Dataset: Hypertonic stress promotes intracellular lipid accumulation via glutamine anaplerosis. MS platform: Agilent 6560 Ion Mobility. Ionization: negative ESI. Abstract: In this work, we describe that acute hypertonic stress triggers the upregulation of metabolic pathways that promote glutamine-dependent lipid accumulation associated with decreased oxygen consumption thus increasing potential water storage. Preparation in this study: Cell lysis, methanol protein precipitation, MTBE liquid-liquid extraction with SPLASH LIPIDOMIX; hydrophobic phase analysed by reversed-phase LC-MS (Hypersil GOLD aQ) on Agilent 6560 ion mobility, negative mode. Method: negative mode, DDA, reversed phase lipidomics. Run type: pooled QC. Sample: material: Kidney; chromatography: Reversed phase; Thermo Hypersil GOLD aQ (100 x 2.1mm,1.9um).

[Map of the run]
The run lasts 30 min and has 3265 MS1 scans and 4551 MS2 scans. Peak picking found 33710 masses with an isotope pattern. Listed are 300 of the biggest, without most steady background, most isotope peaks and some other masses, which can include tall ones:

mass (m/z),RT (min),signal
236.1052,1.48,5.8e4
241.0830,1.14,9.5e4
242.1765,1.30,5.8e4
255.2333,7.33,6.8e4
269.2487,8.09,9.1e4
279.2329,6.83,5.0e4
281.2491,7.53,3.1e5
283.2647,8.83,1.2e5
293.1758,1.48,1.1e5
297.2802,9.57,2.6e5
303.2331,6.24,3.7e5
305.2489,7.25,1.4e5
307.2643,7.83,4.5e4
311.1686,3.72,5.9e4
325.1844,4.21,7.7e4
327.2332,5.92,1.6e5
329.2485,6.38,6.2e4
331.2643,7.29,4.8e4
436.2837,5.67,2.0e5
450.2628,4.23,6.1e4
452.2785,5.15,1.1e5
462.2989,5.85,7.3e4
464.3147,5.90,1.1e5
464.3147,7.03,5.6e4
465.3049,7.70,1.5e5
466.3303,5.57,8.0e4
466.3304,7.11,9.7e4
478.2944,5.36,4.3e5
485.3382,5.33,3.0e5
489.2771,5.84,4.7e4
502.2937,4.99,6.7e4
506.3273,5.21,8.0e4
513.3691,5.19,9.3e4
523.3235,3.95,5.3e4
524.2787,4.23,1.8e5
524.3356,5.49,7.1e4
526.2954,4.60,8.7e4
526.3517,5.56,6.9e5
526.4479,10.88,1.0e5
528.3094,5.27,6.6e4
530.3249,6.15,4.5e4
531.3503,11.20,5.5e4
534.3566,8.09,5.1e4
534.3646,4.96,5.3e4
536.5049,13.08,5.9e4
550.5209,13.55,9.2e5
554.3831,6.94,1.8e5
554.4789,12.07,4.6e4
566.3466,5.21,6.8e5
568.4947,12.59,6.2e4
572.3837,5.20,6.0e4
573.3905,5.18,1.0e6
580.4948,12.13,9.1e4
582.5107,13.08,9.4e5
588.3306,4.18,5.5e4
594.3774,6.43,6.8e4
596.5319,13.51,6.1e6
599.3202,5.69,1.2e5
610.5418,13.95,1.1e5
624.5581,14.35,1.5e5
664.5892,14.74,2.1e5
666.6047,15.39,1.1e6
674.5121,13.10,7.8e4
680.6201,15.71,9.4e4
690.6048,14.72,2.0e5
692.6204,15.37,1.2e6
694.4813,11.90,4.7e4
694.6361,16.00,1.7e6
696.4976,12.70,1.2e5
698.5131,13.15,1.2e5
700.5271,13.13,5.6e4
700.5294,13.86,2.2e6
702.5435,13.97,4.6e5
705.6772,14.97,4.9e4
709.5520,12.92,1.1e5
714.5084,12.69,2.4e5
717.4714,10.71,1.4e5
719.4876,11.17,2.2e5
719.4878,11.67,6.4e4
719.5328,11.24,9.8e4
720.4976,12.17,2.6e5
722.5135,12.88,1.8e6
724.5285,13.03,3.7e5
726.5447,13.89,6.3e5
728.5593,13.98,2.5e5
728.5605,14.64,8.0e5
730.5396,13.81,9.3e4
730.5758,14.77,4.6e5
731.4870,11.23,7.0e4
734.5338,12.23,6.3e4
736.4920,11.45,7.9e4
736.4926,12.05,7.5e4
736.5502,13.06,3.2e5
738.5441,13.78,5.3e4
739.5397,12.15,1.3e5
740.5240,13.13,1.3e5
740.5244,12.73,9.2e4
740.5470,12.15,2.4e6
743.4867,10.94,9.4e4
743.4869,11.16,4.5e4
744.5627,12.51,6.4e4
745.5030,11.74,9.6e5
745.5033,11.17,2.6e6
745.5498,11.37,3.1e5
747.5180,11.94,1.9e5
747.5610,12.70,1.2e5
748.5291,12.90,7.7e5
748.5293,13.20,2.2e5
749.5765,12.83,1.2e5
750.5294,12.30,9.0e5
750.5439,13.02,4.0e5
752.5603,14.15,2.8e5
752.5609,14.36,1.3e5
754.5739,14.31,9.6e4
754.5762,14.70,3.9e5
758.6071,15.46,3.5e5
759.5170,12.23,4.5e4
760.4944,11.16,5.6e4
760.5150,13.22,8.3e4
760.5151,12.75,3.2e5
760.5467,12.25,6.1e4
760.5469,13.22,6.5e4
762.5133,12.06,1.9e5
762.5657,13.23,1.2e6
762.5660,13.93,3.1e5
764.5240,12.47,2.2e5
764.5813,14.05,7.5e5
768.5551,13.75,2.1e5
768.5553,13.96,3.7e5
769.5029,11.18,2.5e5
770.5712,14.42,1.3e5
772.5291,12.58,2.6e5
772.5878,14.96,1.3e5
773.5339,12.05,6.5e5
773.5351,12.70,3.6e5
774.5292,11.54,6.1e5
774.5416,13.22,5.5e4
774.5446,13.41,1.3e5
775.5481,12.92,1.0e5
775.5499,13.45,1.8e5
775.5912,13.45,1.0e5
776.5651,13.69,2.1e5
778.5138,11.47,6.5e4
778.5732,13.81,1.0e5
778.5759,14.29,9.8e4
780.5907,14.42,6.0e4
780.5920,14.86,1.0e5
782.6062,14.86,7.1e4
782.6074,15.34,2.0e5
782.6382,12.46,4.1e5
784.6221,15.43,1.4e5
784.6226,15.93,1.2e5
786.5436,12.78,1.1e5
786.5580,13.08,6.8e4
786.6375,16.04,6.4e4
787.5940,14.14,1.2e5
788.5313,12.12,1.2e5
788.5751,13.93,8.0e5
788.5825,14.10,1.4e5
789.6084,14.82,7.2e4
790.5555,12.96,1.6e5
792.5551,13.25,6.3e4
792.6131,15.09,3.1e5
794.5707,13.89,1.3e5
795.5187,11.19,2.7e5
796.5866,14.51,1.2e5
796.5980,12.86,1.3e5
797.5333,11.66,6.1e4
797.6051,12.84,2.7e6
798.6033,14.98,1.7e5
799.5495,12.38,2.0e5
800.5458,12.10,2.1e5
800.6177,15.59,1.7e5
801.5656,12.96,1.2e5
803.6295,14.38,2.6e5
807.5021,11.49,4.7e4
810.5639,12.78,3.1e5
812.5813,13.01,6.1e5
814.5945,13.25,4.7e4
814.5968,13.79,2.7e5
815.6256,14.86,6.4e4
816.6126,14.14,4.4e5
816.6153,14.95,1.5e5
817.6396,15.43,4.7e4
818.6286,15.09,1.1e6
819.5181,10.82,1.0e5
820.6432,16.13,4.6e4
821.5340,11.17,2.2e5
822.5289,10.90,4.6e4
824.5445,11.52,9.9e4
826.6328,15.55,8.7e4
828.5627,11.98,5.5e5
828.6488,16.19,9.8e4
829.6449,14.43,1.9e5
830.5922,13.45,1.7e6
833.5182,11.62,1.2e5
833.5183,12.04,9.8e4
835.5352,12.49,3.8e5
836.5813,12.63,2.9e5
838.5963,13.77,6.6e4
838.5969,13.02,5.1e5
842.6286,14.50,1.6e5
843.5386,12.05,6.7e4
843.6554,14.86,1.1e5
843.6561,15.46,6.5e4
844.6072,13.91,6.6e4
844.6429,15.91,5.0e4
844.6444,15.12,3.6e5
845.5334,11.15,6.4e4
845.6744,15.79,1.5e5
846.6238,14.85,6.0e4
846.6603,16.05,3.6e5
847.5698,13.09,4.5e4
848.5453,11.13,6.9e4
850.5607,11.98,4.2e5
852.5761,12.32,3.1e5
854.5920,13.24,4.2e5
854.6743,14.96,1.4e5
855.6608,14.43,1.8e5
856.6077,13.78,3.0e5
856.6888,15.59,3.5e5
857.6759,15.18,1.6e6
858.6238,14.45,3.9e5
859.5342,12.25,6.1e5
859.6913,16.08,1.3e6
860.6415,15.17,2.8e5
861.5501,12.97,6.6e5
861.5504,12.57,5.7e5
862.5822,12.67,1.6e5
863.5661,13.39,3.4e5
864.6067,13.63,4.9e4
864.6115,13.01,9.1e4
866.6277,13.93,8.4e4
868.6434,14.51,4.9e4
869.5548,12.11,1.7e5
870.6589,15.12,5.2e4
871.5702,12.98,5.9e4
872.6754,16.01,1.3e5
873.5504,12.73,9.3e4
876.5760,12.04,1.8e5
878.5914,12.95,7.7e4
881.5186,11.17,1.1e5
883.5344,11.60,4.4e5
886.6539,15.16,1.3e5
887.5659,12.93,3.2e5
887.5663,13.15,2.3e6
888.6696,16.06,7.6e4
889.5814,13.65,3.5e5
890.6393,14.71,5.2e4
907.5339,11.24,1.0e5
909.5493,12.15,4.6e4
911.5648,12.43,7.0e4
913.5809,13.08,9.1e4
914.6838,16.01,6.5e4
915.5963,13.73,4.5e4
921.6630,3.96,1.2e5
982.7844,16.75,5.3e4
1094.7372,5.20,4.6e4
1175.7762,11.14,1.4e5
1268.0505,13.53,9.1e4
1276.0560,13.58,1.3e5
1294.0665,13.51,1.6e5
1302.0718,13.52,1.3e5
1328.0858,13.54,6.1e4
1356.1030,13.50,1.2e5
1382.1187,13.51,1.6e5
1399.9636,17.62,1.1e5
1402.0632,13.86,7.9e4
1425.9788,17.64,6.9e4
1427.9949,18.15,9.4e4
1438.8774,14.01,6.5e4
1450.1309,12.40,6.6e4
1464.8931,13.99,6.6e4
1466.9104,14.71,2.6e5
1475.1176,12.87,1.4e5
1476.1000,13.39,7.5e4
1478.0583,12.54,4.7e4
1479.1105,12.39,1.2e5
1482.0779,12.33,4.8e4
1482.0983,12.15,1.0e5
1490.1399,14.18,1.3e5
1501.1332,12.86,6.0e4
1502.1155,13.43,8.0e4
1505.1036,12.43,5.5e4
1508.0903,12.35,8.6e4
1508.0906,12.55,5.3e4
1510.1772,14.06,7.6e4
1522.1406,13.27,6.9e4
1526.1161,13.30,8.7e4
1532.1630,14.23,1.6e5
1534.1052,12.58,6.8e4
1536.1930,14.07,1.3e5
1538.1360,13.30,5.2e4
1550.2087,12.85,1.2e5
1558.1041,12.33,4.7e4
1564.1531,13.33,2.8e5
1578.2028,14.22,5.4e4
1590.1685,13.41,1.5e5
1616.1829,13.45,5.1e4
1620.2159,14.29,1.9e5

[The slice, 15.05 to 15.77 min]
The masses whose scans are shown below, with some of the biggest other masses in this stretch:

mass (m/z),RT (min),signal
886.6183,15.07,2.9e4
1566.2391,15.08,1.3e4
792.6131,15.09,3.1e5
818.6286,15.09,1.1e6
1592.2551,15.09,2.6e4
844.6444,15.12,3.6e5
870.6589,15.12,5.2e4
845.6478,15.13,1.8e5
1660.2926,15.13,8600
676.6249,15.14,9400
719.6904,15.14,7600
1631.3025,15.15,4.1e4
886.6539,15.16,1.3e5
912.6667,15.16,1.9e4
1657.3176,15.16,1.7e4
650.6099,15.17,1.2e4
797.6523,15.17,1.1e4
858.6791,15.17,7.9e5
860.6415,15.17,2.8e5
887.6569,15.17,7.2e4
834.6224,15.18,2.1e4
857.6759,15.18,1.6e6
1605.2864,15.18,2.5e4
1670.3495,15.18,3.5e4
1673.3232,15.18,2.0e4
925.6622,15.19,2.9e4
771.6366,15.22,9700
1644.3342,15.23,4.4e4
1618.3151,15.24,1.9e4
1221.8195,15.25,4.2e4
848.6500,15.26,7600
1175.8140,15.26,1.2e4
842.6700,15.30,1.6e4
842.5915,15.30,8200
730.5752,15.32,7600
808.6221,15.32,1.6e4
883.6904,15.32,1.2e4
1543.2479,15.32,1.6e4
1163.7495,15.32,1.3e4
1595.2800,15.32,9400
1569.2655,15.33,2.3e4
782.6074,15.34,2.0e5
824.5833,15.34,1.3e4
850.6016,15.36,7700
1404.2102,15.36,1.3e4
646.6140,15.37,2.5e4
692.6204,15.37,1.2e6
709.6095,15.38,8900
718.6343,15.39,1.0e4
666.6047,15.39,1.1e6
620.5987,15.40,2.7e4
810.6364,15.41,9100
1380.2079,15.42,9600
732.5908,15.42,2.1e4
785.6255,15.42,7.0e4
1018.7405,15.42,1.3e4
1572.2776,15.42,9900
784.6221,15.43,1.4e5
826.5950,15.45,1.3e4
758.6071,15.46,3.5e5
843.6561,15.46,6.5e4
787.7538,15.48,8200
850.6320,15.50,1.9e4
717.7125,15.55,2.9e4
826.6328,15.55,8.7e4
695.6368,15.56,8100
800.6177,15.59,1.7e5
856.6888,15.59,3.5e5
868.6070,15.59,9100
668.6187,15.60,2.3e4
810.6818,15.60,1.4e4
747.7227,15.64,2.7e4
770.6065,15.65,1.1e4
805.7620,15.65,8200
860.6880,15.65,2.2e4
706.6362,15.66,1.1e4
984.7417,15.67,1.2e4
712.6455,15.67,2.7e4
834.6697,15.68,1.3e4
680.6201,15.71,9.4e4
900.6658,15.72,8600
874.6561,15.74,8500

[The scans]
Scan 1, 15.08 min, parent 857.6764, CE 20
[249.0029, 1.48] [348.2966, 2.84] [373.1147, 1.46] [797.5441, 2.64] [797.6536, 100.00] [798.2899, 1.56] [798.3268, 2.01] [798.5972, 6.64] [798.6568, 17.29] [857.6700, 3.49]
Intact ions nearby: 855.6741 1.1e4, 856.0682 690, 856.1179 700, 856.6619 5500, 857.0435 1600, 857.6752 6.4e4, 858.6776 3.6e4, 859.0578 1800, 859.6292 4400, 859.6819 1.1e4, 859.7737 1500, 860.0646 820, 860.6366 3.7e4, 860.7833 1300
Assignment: Level 3: SM 42:2;O2 | C47H93N2O6P | [M+HCOO]-.
Peaks: 857.6700: C48H94N2O8P- precursor | 798.5972: C45H85NO8P- | 797.6536: C46H90N2O6P-

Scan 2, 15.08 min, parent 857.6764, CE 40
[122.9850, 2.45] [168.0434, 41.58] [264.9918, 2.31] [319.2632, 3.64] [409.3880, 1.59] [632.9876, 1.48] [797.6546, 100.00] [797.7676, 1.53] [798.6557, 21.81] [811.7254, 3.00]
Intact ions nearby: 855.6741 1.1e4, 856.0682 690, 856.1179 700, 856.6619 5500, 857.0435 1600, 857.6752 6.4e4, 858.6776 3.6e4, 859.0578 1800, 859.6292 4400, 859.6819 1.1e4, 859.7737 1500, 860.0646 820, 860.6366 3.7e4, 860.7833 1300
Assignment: Level 3: SM 42:2;O2 | C47H93N2O6P | [M+HCOO]-.
Peaks: 797.6546: C46H90N2O6P- | 168.0434: C4H11NO4P-

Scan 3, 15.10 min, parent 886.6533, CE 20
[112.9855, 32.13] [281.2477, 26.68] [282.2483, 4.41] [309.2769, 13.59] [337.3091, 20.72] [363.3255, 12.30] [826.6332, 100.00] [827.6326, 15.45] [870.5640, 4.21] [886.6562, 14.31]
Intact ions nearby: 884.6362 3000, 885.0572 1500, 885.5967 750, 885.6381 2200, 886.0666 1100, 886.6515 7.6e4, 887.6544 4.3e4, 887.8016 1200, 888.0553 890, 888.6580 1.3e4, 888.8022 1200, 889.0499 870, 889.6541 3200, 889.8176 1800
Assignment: Level 3: PC 40:2 | C48H92NO8P | [M+HCOO]-.
Peaks: 886.6562: C49H93NO10P- precursor | 826.6332: C47H89NO8P- | 363.3255: C24H43O2- | 337.3091: C22H41O2- | 281.2477: C18H33O2-

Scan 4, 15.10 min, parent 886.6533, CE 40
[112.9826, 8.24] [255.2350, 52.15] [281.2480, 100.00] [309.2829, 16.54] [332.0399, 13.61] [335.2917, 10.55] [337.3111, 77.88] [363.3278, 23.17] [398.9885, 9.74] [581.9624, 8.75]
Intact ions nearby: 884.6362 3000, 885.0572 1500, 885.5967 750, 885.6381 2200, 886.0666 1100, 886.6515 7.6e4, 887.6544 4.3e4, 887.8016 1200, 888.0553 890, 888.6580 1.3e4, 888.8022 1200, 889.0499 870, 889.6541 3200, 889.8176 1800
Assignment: Level 3: PC 18:1_22:1 | C48H92NO8P | [M+HCOO]-.
Peaks: 337.3111: C22H41O2- | 281.2480: C18H33O2-

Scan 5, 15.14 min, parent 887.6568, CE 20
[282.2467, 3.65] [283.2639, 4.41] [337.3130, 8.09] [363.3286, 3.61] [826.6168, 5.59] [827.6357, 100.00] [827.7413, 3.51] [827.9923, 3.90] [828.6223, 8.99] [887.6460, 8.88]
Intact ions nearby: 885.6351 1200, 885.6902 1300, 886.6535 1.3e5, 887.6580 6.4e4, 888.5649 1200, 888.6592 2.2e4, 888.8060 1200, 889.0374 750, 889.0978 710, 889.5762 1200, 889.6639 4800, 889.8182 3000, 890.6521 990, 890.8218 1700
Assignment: Lipid PC 40:2 (C48H92NO8P, [M+HCOO]-); chains and positions are not fixed. The selected precursor is its M+1 isotope peak. Confidence 0.90.

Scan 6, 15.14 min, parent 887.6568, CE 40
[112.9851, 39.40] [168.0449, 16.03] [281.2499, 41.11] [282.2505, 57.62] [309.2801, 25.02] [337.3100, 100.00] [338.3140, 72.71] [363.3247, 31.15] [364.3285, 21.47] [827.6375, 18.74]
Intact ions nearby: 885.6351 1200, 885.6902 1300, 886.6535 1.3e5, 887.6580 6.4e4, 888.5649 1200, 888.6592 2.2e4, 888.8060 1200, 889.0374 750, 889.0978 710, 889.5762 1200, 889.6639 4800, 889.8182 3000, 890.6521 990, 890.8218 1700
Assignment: The ion is C49H93NO10P-. The selected precursor is its M+1 isotope peak.

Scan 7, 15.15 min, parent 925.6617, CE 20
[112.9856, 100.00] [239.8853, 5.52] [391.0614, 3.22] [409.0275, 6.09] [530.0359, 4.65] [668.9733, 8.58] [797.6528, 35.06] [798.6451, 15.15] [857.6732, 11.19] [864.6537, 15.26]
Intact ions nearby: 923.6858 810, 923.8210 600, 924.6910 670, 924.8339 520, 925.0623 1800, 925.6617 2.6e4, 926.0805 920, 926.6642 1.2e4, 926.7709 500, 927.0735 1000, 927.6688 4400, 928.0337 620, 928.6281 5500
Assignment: Comes out with scan 1, and the two masses fit one molecule, C47H93N2O6P, as [M+HCOO]- there and [M+HCOO+HCOONa]- here. So this ion is probably C49H95N2NaO10P-.
Peaks: 797.6528: C46H90N2O6P- | 112.9856: C2H2NaO4-

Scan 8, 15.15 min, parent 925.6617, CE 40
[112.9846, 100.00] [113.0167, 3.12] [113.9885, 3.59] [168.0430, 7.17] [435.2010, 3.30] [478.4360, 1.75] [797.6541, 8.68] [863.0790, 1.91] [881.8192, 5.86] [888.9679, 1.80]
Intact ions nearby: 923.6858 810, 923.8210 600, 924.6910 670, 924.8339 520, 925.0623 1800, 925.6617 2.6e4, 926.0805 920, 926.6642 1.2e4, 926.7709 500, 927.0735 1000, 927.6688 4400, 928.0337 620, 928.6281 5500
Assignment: Comes out with scan 1, and the two masses fit one molecule, C47H93N2O6P, as [M+HCOO]- there and [M+HCOO+HCOONa]- here. The ion is then C49H95N2NaO10P-.
Peaks: 797.6541: C46H90N2O6P- | 112.9846: C2H2NaO4-

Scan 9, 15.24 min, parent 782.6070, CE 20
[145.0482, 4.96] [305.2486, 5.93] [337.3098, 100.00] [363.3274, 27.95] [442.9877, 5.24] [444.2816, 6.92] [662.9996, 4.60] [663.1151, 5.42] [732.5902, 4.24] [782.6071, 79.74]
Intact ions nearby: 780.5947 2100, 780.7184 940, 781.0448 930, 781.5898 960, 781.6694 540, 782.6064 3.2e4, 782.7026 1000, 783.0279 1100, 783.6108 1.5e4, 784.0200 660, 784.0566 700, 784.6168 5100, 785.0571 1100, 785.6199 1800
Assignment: Probably PE O-40:3, C45H86NO7P, as [M-H]-. Confidence 0.88.
Peaks: 782.6071: C45H85NO7P- precursor | 732.5902: C41H83NO7P- | 337.3098: C22H41O2- | 305.2486: C20H33O2-

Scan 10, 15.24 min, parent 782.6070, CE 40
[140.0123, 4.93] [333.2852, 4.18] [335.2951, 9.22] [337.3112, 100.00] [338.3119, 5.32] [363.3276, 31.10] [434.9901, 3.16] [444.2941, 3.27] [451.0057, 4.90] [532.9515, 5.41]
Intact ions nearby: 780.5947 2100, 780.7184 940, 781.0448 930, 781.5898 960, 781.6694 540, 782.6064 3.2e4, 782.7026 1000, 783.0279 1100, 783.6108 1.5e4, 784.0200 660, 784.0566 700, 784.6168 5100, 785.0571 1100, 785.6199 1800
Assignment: Ion C45H85NO7P-, likely [M-H]- of C45H86NO7P; structure open. Confidence 0.95. Class: Glycerophospholipids.
Peaks: 337.3112: C22H41O2- | 335.2951: C22H39O2- | 140.0123: C2H7NO4P-

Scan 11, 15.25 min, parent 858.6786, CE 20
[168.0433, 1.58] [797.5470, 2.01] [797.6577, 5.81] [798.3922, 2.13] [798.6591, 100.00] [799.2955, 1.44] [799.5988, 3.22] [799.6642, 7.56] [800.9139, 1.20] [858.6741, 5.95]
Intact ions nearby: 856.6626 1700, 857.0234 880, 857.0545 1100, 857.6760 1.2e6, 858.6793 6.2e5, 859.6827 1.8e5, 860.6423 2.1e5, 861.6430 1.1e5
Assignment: Ion C48H94N2O8P-, likely [M+HCOO]- of C47H93N2O6P; structure open. The selected precursor is its M+1 isotope peak. Confidence 0.81.

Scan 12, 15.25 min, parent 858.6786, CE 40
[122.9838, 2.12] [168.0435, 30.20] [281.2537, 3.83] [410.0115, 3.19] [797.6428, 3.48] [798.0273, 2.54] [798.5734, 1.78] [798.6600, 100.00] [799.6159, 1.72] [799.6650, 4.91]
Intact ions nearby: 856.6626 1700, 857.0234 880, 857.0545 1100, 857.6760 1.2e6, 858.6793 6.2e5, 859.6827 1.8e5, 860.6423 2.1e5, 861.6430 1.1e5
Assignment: Ion C48H94N2O8P-, likely [M+HCOO]- of C47H93N2O6P; structure open. Confidence 0.81. Class: Sphingolipids. The selected precursor is its M+1 isotope peak.

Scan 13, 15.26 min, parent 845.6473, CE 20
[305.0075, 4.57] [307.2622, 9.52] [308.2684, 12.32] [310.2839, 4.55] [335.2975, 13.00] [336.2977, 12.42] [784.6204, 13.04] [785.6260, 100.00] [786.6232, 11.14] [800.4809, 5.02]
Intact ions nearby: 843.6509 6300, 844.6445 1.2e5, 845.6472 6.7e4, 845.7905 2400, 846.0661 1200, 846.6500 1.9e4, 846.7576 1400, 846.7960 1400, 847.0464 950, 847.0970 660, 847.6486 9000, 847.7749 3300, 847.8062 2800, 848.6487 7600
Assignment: Tentatively the lipid PC O-38:2 (C46H90NO7P, [M+HCOO]-). The selected precursor is its M+1 isotope peak. Confidence 0.58.

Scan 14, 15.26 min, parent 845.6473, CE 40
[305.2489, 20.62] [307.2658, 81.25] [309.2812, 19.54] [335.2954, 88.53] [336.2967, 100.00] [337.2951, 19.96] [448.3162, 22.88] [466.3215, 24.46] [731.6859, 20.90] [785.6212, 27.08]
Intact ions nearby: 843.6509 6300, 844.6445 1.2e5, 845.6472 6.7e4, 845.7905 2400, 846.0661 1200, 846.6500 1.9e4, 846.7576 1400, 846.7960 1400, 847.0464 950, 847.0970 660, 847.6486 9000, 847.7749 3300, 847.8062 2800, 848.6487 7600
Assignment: The ion is C47H91NO9P-. The selected precursor is its M+1 isotope peak.

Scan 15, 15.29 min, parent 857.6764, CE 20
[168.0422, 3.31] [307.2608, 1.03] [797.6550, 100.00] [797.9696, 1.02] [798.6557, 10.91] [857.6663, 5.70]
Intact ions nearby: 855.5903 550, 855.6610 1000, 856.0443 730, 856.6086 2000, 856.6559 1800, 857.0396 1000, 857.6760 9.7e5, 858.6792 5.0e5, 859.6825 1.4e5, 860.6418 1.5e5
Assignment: sphingomyelin; SM 42:2;O2; C47H93N2O6P; [M+HCOO]-. Only the total of carbons and double bonds is known.

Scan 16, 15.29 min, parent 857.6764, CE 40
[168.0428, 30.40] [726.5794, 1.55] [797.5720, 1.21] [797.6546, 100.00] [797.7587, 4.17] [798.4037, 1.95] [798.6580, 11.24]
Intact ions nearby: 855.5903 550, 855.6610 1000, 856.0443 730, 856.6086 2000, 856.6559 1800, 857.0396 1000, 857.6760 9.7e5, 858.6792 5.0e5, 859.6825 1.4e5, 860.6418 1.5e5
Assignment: [M+HCOO]- of SM 42:2;O2, C47H93N2O6P (rule-based lipid annotation).
Peaks: 797.6546: C46H90N2O6P- | 168.0428: C4H11NO4P-

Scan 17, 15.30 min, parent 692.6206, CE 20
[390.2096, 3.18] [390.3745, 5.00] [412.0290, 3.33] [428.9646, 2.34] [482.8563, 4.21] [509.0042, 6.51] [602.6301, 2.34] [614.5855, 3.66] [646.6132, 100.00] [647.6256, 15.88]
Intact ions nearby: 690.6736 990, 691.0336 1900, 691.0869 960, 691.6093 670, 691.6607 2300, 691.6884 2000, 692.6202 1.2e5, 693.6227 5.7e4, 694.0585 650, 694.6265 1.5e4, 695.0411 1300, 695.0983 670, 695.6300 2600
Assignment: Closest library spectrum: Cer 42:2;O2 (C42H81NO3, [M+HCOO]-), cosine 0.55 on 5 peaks; too weak to name it. Formula candidates: C43H82NO5- 0.60. Mass differences fit CH2O2 to 646.6132.

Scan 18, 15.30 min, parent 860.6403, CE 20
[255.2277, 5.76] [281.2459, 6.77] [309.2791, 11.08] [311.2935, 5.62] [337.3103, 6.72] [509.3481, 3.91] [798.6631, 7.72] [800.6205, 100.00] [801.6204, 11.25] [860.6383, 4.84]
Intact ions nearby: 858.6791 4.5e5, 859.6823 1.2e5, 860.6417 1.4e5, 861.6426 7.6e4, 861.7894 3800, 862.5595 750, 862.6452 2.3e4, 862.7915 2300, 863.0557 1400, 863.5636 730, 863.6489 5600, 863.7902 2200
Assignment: The ion is C47H91NO10P-.

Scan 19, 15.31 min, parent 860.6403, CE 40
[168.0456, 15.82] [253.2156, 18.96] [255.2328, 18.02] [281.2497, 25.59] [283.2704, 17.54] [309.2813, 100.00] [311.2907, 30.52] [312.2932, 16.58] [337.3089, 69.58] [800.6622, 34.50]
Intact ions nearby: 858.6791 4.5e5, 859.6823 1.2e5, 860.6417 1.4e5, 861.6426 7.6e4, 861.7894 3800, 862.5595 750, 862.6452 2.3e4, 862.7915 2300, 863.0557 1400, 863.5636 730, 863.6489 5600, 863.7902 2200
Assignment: Tentative composition C47H91NO10P-.

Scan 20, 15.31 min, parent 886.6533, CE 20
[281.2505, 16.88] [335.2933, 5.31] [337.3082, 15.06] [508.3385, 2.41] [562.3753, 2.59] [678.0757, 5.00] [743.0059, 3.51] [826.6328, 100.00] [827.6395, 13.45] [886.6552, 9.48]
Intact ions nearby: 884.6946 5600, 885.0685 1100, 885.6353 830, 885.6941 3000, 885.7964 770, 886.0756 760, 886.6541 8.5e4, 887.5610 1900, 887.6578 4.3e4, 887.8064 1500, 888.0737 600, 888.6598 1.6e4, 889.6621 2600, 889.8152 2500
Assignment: Lipid PC 40:2 (C48H92NO8P, [M+HCOO]-); chains and positions are not fixed. A better scan would help confirm this. Confidence 0.92.
Peaks: 886.6552: C49H93NO10P- precursor | 827.6395: C47H90NO8P-• | 826.6328: C47H89NO8P- | 335.2933: C22H39O2-

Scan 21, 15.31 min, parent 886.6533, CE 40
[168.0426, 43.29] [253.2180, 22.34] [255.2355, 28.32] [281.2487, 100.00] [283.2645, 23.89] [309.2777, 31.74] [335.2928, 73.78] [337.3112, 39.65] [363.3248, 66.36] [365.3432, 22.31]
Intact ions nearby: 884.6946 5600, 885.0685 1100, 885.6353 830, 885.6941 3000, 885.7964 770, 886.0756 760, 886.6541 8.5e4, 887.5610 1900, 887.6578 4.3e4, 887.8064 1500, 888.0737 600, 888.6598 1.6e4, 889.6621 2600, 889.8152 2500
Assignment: Lipid PC 40:2 (C48H92NO8P, [M+HCOO]-); chains and positions are not fixed. Confidence 0.95.
Peaks: 363.3248: C24H43O2- | 337.3112: C22H41O2- | 281.2487: C18H33O2- | 168.0426: C4H11NO4P-

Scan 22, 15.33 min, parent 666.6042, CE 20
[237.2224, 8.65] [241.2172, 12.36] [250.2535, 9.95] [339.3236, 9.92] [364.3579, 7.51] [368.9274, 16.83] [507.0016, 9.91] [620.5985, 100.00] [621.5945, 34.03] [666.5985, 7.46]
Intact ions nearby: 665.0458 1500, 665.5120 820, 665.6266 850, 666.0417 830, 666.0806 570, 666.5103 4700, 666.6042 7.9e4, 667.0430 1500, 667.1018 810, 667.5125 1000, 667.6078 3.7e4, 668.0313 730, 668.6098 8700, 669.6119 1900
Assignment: The ion is C41H80NO5-. Confidence 0.98.
Peaks: 666.5985: C41H80NO5- precursor | 620.5985: C40H78NO3- | 364.3579: C24H46NO- | 250.2535: C17H32N- | 241.2172: C15H29O2- | 237.2224: C16H29O-

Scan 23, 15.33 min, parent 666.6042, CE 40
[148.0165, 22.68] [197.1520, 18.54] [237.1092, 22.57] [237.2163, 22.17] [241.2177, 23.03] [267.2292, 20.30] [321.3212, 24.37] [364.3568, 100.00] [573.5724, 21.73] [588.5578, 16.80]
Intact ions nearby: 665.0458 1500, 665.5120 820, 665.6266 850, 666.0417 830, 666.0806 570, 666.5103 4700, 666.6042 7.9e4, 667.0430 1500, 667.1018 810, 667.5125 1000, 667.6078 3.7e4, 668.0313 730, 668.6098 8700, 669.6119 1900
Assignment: Tentative composition C41H80NO5-.

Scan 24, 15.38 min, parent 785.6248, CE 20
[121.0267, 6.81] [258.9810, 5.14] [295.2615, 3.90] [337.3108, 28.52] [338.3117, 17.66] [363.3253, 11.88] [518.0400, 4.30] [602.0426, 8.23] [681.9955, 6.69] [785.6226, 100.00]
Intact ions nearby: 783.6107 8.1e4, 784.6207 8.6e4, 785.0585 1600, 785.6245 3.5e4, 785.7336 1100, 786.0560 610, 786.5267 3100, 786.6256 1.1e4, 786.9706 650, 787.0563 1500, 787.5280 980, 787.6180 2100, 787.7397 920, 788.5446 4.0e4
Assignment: The ion is C45H87NO7P-. The selected precursor is its M+1 isotope peak.

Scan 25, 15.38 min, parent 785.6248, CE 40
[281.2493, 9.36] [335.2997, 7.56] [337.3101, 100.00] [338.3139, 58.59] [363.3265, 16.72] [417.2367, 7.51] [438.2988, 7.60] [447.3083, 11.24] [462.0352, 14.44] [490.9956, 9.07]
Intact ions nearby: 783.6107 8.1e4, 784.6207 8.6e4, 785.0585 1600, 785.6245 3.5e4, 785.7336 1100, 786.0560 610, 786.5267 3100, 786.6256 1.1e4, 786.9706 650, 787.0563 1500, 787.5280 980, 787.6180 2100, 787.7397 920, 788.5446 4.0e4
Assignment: Lipid PE O-40:2 (C45H88NO7P, [M-H]-); chains and positions are not fixed. The selected precursor is its M+1 isotope peak. Confidence 0.92.

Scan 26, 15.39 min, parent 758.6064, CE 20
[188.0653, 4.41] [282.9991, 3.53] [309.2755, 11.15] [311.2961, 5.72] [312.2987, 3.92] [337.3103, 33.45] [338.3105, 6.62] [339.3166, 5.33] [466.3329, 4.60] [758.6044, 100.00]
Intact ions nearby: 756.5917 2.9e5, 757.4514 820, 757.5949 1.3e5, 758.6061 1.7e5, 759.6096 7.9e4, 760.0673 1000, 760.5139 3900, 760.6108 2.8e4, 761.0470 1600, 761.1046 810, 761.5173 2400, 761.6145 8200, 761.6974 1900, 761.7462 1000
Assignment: Ion C43H85NO7P-, likely [M-H]- of C43H86NO7P; structure open. Confidence 1.00.
Peaks: 758.6044: C43H85NO7P- precursor | 337.3103: C22H41O2-

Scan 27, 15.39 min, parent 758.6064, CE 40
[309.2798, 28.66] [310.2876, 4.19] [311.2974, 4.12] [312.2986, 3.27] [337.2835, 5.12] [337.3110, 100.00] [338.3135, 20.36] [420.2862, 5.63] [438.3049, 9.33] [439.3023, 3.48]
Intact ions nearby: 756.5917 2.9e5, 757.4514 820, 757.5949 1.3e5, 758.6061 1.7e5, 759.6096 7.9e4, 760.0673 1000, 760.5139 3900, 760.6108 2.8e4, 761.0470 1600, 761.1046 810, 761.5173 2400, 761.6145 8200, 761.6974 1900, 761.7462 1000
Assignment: Tentatively the lipid PE O-38:1 (C43H86NO7P, [M-H]-). Confidence 0.52.
Peaks: 420.2862: C21H43NO5P- | 337.3110: C22H41O2- | 309.2798: C20H37O2-

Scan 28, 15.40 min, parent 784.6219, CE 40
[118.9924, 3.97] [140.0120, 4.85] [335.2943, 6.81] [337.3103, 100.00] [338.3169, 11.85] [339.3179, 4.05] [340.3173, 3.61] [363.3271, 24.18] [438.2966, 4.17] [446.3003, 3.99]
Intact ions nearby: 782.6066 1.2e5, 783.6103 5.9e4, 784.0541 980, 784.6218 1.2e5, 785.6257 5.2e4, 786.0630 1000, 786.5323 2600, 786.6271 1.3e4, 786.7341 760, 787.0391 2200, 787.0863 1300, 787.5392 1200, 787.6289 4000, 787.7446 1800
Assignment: The ion is C45H87NO7P-. Confidence 0.99. Class: Glycerophospholipids.
Peaks: 438.2966: C21H45NO6P- | 337.3103: C22H41O2- | 335.2943: C22H39O2- | 140.0120: C2H7NO4P-

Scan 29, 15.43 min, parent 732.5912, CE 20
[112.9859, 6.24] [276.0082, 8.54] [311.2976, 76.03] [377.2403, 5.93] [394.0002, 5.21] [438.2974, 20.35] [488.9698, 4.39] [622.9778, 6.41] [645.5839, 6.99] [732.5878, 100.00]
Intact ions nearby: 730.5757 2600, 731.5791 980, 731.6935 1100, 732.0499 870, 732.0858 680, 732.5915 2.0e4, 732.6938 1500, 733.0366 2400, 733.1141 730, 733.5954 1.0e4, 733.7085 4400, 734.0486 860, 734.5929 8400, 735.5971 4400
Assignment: Tentative composition C41H83NO7P-. A better scan would help confirm this.

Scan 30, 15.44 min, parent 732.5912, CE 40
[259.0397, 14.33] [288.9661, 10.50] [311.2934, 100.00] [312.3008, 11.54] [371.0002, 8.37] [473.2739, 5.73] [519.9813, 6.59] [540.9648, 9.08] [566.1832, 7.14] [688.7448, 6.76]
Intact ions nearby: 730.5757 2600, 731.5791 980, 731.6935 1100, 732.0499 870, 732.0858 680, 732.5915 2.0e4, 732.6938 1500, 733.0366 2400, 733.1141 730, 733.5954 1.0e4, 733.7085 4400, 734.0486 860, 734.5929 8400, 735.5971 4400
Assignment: Tentative composition C41H83NO7P-.

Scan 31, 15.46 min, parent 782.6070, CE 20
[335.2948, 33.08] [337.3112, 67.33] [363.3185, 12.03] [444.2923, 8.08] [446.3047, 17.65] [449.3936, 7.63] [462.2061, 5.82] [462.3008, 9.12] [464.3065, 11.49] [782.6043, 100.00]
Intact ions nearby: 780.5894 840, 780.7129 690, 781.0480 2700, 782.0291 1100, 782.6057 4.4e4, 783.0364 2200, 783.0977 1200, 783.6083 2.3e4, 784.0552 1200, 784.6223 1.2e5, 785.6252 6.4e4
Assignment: The ion is C45H85NO7P-. Confidence 1.00.
Peaks: 782.6043: C45H85NO7P- precursor | 337.3112: C22H41O2- | 335.2948: C22H39O2-

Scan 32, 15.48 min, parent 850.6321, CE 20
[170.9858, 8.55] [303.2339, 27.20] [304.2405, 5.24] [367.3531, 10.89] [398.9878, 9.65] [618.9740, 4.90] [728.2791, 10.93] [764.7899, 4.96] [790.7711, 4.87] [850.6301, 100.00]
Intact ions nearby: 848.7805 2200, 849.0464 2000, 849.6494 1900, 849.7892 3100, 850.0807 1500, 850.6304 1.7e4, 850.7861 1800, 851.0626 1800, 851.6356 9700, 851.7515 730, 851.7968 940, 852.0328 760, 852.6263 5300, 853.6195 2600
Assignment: The ion is C49H89NO8P-. A better scan would help confirm this.

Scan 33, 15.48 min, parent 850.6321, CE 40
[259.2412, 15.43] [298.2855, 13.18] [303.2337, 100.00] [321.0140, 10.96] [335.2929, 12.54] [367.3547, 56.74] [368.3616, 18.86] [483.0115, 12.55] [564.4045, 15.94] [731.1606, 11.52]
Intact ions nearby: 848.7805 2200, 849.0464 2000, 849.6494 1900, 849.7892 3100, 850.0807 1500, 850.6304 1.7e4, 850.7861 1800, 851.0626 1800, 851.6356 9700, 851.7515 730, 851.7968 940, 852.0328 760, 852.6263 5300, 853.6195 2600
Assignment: The ion is C49H89NO8P-.

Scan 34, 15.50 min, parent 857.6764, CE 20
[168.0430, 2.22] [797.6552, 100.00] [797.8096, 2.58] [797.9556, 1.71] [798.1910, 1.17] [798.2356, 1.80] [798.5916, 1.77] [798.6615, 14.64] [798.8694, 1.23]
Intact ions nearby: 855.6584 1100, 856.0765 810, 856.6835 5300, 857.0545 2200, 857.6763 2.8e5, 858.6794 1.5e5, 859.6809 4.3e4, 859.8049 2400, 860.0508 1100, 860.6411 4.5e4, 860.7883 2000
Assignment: Fragments are those of a sphingomyelin. Mass fits SM 42:2;O2, C47H93N2O6P, as [M+HCOO]-.

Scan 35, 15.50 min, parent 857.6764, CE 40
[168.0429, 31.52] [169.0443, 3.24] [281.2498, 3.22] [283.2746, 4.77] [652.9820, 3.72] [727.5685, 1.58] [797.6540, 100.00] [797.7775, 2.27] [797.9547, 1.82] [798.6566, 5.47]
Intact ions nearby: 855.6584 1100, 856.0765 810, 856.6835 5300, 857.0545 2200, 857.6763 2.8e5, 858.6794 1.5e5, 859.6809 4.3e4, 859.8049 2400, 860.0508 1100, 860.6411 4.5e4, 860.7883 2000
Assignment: Fragments are those of a sphingomyelin. Mass fits SM 42:2;O2, C47H93N2O6P, as [M+HCOO]-.
Peaks: 797.6540: C46H90N2O6P- | 283.2746: C17H35N2O- | 168.0429: C4H11NO4P-

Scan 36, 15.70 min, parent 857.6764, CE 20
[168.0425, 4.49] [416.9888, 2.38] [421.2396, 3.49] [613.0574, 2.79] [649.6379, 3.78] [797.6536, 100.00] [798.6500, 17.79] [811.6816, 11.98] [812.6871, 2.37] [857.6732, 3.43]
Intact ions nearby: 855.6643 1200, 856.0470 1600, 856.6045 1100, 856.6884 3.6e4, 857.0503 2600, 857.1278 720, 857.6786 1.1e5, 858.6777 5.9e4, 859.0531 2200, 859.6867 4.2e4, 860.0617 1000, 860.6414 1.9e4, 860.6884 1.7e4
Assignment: [M+HCOO]- of SM 42:2;O2, C47H93N2O6P (rule-based lipid annotation).
Peaks: 857.6732: C48H94N2O8P- precursor | 797.6536: C46H90N2O6P- | 168.0425: C4H11NO4P-

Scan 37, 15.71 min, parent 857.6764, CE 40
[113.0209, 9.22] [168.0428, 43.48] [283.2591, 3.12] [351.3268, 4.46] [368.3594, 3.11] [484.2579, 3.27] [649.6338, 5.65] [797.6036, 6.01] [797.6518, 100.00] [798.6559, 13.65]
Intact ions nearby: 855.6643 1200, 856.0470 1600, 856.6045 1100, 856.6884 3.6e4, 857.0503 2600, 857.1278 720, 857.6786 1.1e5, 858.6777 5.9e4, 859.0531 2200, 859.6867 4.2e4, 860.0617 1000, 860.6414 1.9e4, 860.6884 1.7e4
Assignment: SM 42:2;O2, C47H93N2O6P, [M+HCOO]-; sphingomyelin by its class-specific fragments.
Peaks: 797.6518: C46H90N2O6P- | 797.6036: C46H86O8P- | 351.3268: C23H43O2- | 168.0428: C4H11NO4P-

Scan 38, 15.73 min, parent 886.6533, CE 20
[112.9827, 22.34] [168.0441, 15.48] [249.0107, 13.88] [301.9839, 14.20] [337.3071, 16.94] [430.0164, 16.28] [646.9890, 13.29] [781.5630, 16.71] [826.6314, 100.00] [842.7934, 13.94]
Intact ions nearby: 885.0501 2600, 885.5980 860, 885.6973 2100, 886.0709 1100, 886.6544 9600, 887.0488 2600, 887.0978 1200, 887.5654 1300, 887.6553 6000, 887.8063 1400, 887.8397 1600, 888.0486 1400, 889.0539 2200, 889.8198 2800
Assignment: Tentatively the lipid PE 42:2 (C47H90NO8P, [M+CH3COO]-).

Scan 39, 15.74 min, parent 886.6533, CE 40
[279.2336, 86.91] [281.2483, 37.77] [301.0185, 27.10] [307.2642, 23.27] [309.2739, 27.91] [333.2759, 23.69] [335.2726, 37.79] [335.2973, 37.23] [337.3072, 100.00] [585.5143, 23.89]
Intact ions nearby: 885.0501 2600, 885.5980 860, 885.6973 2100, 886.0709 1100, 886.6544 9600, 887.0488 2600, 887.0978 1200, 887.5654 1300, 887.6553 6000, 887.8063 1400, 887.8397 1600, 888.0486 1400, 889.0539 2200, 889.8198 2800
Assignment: The ion is C49H93NO10P-. A better scan would help confirm this.

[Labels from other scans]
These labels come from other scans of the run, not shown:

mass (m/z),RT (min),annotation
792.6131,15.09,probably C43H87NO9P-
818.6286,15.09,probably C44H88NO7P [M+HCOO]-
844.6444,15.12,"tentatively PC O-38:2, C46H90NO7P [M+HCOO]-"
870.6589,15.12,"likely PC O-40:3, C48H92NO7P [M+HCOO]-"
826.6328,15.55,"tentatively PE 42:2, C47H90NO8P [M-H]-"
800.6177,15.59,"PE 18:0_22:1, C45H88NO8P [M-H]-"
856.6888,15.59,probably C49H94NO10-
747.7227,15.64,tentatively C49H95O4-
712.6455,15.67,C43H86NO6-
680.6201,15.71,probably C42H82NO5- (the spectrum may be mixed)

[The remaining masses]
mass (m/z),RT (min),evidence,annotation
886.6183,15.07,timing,probably [M+HCOO+HCOONa]- of the molecule that gives 818.6286 (C44H88NO7P)
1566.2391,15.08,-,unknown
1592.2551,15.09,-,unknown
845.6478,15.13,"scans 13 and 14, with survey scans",probably an isotope peak of 844.6444
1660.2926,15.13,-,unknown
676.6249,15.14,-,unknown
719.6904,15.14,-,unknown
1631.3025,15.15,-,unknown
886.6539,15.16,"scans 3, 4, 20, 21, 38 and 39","PC 40:2, C48H92NO8P [M+HCOO]-"
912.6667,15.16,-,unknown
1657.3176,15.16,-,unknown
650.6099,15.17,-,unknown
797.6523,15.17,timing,probably an in-source fragment of the molecule that gives 857.6759 (SM 42:2;O2)
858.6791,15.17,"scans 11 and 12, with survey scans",probably an isotope peak of 857.6759
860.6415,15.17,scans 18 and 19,probably C47H91NO10P-
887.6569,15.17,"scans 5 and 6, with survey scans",probably an isotope peak of 886.6539
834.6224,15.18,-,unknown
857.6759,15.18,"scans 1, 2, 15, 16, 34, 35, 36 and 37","SM 42:2;O2, C47H93N2O6P [M+HCOO]-"
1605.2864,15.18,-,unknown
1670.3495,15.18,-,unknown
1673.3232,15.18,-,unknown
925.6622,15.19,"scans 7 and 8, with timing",probably [M+HCOO+HCOONa]- of the molecule that gives 857.6759 (SM 42:2;O2)
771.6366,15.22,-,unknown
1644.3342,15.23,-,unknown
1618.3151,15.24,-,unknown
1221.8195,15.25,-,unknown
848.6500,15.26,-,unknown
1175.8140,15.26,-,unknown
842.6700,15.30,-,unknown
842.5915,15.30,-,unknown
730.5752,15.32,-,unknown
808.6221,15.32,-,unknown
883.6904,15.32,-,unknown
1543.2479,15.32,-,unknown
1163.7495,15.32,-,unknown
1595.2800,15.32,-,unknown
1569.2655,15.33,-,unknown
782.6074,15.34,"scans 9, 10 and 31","likely PE O-40:3, C45H86NO7P [M-H]-"
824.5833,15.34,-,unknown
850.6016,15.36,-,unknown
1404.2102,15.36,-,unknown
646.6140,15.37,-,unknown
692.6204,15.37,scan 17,unknown
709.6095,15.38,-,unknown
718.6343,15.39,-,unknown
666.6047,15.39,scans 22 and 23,C41H80NO5-
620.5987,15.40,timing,probably an in-source fragment of the molecule that gives 666.6047 (C41H80NO5-)
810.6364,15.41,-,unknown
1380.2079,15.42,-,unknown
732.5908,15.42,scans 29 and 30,tentatively C41H83NO7P-
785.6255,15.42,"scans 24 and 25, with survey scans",probably an isotope peak of 784.6221
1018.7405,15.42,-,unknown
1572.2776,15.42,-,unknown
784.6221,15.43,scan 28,C45H87NO7P-
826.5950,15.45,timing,probably [M-H+HCOONa]- of the molecule that gives 758.6071 (tentatively PE O-38:1)
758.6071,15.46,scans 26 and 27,"tentatively PE O-38:1, C43H86NO7P [M-H]-"
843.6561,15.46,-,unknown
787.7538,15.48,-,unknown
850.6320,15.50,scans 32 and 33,probably C49H89NO8P-
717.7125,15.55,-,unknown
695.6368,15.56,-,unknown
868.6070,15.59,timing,probably [M-H+HCOONa]- of the molecule that gives 800.6177 (PE 18:0_22:1)
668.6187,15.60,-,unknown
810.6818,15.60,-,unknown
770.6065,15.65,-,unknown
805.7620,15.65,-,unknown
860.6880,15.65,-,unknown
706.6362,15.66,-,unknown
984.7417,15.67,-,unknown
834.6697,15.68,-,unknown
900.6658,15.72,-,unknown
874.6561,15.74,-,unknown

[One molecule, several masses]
- At 15.09 min, 2 masses probably come from one molecule, C44H88NO7P: 818.6286 [M+HCOO]- and 886.6183 [M+HCOO+HCOONa]-.
- At 15.18 min, 3 masses probably come from one molecule, SM 42:2;O2 (C47H93N2O6P): 857.6759 [M+HCOO]-, 925.6622 [M+HCOO+HCOONa]- and 797.6523 fragment.
- At 15.46 min, 2 masses probably come from one molecule, tentatively PE O-38:1 (C43H86NO7P): 758.6071 [M-H]- and 826.5950 [M-H+HCOONa]-.
- At 15.59 min, 2 masses probably come from one molecule, PE 18:0_22:1 (C45H88NO8P): 800.6177 [M-H]- and 868.6070 [M-H+HCOONa]-.